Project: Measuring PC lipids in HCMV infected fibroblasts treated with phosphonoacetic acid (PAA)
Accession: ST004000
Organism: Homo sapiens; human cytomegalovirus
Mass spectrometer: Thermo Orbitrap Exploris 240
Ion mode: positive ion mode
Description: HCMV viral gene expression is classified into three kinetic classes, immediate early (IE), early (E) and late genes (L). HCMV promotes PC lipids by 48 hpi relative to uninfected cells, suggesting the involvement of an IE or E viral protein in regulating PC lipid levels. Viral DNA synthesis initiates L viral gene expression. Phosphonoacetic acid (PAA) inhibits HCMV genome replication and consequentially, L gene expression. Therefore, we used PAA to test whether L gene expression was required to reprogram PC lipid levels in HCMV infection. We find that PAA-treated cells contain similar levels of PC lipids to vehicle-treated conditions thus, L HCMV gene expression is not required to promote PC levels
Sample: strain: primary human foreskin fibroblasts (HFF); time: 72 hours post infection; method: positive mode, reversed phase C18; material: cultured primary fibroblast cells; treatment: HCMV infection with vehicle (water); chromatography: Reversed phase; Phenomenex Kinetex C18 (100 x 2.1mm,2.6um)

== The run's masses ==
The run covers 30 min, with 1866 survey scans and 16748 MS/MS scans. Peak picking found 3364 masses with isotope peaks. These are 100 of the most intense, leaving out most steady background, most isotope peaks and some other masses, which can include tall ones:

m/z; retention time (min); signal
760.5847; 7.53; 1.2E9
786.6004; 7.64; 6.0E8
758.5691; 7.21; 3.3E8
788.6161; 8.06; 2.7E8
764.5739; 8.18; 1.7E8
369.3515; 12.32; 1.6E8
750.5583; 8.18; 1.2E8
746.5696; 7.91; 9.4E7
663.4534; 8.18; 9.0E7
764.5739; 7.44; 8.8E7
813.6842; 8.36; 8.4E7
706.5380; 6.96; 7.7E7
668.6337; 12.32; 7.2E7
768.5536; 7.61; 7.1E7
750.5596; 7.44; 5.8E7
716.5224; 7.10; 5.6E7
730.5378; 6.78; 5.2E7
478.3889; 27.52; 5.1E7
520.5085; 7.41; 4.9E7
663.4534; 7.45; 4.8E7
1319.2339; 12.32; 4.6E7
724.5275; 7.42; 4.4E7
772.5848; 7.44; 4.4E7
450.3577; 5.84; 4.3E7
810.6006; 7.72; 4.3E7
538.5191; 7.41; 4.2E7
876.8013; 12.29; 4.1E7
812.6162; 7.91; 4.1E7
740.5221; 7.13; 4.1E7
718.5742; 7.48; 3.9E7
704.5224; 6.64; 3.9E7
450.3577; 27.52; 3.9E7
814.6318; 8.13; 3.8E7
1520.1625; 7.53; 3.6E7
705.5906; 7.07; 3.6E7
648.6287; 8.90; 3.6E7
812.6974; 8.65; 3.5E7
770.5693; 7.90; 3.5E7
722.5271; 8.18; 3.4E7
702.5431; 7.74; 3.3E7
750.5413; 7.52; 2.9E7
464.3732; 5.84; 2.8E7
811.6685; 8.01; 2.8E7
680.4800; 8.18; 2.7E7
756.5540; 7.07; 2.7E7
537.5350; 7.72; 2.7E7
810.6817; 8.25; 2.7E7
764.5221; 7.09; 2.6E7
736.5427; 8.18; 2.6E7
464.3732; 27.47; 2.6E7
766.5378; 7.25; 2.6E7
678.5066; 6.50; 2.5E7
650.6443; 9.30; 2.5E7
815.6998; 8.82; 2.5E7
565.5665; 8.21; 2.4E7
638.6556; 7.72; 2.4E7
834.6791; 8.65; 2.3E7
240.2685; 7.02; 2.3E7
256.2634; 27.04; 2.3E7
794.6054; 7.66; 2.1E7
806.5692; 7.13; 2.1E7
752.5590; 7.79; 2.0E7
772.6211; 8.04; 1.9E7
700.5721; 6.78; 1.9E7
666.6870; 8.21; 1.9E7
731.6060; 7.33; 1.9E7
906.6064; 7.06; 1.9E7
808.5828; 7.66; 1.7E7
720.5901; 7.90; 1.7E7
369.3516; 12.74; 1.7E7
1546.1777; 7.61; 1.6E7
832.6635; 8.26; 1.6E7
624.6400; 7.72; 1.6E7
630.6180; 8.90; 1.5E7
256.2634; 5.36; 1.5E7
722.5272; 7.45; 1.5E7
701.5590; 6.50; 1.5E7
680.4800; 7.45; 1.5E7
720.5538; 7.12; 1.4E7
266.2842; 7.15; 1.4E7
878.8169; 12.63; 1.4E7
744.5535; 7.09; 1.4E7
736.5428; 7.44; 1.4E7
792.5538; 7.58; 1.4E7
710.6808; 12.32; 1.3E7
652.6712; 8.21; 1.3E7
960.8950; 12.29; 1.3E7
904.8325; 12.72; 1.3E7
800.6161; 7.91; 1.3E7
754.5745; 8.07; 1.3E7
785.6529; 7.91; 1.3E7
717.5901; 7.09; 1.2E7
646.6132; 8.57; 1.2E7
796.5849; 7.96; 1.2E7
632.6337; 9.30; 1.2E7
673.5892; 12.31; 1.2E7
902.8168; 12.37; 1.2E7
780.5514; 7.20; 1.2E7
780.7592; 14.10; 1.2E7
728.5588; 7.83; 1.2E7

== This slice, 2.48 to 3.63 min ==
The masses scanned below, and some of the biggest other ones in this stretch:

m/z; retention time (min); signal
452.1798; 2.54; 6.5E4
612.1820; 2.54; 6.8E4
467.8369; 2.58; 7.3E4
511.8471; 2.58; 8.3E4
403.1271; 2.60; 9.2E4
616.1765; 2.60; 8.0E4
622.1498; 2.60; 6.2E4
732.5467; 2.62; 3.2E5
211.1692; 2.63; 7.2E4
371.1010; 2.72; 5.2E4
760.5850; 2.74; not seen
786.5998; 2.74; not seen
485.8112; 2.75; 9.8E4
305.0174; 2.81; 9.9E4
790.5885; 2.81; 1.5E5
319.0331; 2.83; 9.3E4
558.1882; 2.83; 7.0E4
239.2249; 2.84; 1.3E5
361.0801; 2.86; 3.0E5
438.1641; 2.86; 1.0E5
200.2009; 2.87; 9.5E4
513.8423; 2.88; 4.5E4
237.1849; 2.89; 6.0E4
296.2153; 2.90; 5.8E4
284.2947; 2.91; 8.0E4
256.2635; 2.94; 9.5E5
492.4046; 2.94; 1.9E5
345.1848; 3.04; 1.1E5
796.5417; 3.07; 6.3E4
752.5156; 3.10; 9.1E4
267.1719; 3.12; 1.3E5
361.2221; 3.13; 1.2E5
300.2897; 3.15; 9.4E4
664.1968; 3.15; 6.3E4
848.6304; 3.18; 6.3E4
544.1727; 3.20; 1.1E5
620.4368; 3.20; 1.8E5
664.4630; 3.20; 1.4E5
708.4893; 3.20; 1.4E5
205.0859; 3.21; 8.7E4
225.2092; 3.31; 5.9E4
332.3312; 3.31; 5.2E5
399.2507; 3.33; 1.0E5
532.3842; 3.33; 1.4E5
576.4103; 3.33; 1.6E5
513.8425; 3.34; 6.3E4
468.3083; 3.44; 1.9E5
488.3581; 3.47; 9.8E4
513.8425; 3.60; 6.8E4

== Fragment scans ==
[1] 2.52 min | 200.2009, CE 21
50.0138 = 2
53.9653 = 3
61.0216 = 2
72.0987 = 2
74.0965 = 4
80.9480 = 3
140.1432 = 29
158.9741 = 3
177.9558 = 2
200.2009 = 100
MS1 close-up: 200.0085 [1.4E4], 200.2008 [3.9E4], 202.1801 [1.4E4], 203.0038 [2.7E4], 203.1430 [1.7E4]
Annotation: Likely formula C12H25NO ([M+H]+, ion C12H26NO+). A better scan would help confirm this. (p = 0.76).
Peak assignments:
- 200.2009 C12H26NO+ (precursor)
- 140.1432 C9H18N+ (C3H8O lost)
- 74.0965 C4H12N+

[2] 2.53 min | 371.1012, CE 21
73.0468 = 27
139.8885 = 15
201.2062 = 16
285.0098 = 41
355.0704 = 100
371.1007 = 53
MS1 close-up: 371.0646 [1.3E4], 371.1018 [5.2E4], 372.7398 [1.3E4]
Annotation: Likely siloxane background ion. A better scan would help confirm this. (p = 0.93)

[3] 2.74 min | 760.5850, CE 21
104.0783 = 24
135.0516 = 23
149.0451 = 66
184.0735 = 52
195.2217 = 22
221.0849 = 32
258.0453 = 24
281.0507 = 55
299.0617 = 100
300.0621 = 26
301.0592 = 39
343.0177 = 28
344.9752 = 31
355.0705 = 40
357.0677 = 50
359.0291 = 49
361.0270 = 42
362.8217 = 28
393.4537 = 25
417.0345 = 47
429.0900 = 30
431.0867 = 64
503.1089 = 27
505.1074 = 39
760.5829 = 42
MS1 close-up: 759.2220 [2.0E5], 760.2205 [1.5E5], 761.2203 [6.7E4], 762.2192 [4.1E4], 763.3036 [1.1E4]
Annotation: Fragments are those of a phosphatidylcholine. Mass fits PC 34:1, C42H82NO8P, as [M+H]+.
Peak assignments:
- 760.5829 C42H83NO8P+ (precursor)
- 184.0735 C5H15NO4P+
- 149.0451 C5H9O5+

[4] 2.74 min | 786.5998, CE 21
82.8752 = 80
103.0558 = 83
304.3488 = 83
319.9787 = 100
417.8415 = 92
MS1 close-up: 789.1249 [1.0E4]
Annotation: Ion formula probably C44H85NO8P+. Much of the strong signal is not assigned to this ion.

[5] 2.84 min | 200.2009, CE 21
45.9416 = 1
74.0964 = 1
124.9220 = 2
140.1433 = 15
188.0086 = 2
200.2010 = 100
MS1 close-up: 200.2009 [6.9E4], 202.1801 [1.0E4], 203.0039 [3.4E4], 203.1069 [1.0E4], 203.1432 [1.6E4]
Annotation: Ion formula C12H26NO+; adduct and structure open. (p = 1.00).
Peak assignments:
- 200.2010 C12H26NO+ (precursor)
- 140.1433 C9H18N+ (C3H8O lost)
- 74.0964 C4H12N+

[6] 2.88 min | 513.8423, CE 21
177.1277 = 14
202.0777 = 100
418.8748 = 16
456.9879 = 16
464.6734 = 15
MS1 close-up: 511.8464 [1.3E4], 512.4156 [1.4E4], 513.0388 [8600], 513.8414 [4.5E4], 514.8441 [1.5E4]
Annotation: Likely inorganic or metal-containing ion. A better scan would help confirm this. (p = 0.78)

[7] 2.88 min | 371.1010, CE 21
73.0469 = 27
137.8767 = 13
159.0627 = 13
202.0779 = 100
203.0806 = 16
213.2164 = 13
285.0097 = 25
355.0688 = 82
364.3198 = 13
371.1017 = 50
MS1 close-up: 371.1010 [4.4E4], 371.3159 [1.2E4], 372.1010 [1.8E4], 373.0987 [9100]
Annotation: Likely siloxane background ion. A better scan would help confirm this. (p = 0.93)

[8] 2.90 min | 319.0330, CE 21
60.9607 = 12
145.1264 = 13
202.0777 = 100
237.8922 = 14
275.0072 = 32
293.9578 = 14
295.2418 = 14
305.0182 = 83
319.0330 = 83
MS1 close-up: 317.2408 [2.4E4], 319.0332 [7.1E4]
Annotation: Ranked ion formulas (unconfirmed): C17H10ClF2O2+ 0.21.

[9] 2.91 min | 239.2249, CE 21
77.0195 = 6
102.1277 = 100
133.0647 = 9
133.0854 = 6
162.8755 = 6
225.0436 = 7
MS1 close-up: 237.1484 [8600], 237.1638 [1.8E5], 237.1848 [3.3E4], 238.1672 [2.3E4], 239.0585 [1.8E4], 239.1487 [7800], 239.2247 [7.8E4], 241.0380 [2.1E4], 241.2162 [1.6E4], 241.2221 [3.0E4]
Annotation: No confident match or formula.

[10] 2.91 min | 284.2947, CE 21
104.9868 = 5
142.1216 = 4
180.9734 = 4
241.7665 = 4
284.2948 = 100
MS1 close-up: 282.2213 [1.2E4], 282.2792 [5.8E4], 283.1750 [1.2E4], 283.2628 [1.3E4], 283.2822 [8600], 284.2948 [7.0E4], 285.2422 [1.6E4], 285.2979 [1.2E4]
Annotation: Ion formula probably C18H38NO+.

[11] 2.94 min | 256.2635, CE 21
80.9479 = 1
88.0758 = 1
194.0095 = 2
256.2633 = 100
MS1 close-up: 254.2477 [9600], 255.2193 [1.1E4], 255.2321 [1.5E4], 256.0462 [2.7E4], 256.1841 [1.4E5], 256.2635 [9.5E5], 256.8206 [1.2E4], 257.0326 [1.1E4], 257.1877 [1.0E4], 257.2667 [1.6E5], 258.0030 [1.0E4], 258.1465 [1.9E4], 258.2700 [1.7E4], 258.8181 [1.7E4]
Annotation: Ion formula probably C16H34NO+.

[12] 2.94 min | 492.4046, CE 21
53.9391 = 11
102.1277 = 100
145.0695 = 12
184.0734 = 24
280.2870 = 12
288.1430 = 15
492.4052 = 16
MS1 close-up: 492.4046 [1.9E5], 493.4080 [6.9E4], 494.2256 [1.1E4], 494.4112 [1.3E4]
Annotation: Ion formula probably C30H54NO4+. A better scan would help confirm this. (p = 0.87).
Peak assignments:
- 492.4052 C30H54NO4+ (precursor)
- 102.1277 C6H16N+

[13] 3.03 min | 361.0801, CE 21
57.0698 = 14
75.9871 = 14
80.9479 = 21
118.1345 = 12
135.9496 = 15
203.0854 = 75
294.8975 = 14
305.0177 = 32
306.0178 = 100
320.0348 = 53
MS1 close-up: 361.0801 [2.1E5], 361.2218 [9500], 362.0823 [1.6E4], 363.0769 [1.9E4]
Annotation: Likely metal adduct ion. A better scan would help confirm this. (p = 0.74)

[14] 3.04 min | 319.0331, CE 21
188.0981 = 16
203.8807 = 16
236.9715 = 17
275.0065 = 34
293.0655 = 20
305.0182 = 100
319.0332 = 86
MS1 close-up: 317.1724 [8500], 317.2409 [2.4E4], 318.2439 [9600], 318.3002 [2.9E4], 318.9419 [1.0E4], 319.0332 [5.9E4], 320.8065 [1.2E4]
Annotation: Ranked ion formulas (unconfirmed): C12H16ClN2O2S2+ 0.18.

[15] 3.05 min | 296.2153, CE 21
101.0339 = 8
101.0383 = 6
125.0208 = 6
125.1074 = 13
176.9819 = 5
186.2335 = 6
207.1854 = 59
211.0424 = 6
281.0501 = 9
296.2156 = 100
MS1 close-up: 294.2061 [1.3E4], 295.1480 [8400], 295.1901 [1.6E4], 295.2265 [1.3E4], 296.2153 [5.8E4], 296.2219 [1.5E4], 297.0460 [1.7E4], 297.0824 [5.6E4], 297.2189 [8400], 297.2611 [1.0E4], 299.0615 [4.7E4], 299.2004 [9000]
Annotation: Ranked ion formulas (unconfirmed): C16H30N3S+ 0.40.

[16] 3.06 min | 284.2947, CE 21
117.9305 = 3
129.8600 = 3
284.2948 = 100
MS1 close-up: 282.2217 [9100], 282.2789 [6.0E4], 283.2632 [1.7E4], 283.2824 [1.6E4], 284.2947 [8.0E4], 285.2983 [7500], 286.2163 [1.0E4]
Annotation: Ion formula C18H38NO+; adduct and structure open. A better scan would help confirm this.

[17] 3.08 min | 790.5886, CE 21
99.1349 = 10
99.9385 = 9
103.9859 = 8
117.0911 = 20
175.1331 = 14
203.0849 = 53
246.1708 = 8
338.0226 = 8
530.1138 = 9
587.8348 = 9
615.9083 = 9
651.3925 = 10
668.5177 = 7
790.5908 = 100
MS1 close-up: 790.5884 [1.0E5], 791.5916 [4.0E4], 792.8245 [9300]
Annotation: [M+NH4]+ of C39H80O14, probably CC(O)COC(C)COC(C)COC(C)COC(C)COC(C)COC(C)COC(C)COC(C)COC(C)COC(C)COC(C)COC(C)CO. (p = 0.71). Likely class: Organooxygen compounds. A better scan would help confirm this.
Peak assignments:
- 790.5908 C39H84NO14+ (precursor)
- 246.1708 C12H24NO4+
- 203.0849 C16H11+
- 175.1331 C9H19O3+
- 117.0911 C6H13O2+
Possible structures for C39H80O14 [M+NH4]+ (probability):
- CC(O)COC(C)COC(C)COC(C)COC(C)COC(C)COC(C)COC(C)COC(C)COC(C)COC(C)COC(C)COC(C)CO 0.71
- not listed 0.29

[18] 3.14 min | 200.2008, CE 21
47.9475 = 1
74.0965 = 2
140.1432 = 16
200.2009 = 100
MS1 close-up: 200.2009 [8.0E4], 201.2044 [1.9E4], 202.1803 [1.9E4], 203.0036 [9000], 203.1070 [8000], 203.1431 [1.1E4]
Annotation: Ion formula C12H26NO+; adduct and structure open. (p = 1.00).
Peak assignments:
- 200.2009 C12H26NO+ (precursor)
- 140.1432 C9H18N+ (C3H8O lost)
- 74.0965 C4H12N+

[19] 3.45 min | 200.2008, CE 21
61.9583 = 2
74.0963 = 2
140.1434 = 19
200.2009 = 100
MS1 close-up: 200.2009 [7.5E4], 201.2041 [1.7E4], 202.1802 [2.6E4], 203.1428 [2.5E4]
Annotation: Likely formula C12H25NO ([M+H]+, ion C12H26NO+). (p = 0.72).
Peak assignments:
- 200.2009 C12H26NO+ (precursor)
- 140.1434 C9H18N+ (C3H8O lost)
- 74.0963 C4H12N+

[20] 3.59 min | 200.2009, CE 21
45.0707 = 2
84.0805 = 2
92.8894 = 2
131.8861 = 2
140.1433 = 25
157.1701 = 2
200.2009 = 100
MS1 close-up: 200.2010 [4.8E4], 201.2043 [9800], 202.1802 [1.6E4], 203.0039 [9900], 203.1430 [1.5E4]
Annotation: Likely formula C12H25NO ([M+H]+, ion C12H26NO+). (p = 0.93).
Peak assignments:
- 200.2009 C12H26NO+ (precursor)
- 140.1433 C9H18N+ (C3H8O lost)
- 84.0805 C5H10N+
- 45.0707 C3H9+

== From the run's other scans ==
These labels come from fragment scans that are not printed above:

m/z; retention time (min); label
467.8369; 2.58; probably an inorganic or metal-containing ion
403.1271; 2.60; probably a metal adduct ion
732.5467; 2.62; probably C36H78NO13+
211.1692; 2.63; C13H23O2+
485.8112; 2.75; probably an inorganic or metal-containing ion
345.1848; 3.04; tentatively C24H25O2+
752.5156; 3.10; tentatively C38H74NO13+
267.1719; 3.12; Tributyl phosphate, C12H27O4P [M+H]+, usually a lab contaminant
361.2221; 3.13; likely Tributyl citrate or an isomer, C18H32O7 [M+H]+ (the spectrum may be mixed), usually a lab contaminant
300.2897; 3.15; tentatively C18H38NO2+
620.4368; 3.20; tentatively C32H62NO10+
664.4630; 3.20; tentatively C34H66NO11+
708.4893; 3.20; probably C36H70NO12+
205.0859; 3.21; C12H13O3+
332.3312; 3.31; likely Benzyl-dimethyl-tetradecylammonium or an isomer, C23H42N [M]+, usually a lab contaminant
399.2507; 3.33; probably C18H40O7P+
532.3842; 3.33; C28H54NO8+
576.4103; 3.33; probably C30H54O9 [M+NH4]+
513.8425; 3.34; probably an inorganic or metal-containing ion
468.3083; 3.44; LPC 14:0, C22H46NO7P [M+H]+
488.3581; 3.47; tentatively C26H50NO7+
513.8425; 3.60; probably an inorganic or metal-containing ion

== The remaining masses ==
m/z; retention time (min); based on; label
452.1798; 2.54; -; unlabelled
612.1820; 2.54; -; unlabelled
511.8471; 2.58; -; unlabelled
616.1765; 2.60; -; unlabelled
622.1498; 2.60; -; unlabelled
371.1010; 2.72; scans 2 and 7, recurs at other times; probably a siloxane background ion (perhaps background, or a peak's tail)
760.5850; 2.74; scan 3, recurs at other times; PC 34:1, C42H82NO8P [M+H]+ (not in the survey scan, so doubtful) (perhaps background, or a peak's tail)
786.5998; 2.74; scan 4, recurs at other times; tentatively C44H85NO8P+ (the spectrum may be mixed) (not in the survey scan, so doubtful) (perhaps background, or a peak's tail)
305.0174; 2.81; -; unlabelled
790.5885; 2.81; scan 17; likely CC(O)COC(C)COC(C)COC(C)COC(C)COC(C)COC(C)COC(C)COC(C)COC(C)COC(C)COC(C)COC(C)CO, C39H80O14 [M+NH4]+, usually a lab contaminant
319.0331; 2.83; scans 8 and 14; unlabelled
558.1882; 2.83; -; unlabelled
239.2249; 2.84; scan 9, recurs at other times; unlabelled (perhaps background, or a peak's tail)
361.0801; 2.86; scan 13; probably a metal adduct ion
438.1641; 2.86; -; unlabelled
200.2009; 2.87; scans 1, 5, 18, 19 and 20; probably C12H25NO [M+H]+
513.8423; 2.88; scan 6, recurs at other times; probably an inorganic or metal-containing ion (perhaps background, or a peak's tail)
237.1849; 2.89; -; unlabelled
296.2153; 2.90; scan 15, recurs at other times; unlabelled (perhaps background, or a peak's tail)
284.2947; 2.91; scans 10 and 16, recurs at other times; tentatively C18H38NO+ (perhaps background, or a peak's tail)
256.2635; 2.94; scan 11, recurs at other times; tentatively C16H34NO+ (perhaps background, or a peak's tail)
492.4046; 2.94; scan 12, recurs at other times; tentatively C30H54NO4+ (perhaps background, or a peak's tail)
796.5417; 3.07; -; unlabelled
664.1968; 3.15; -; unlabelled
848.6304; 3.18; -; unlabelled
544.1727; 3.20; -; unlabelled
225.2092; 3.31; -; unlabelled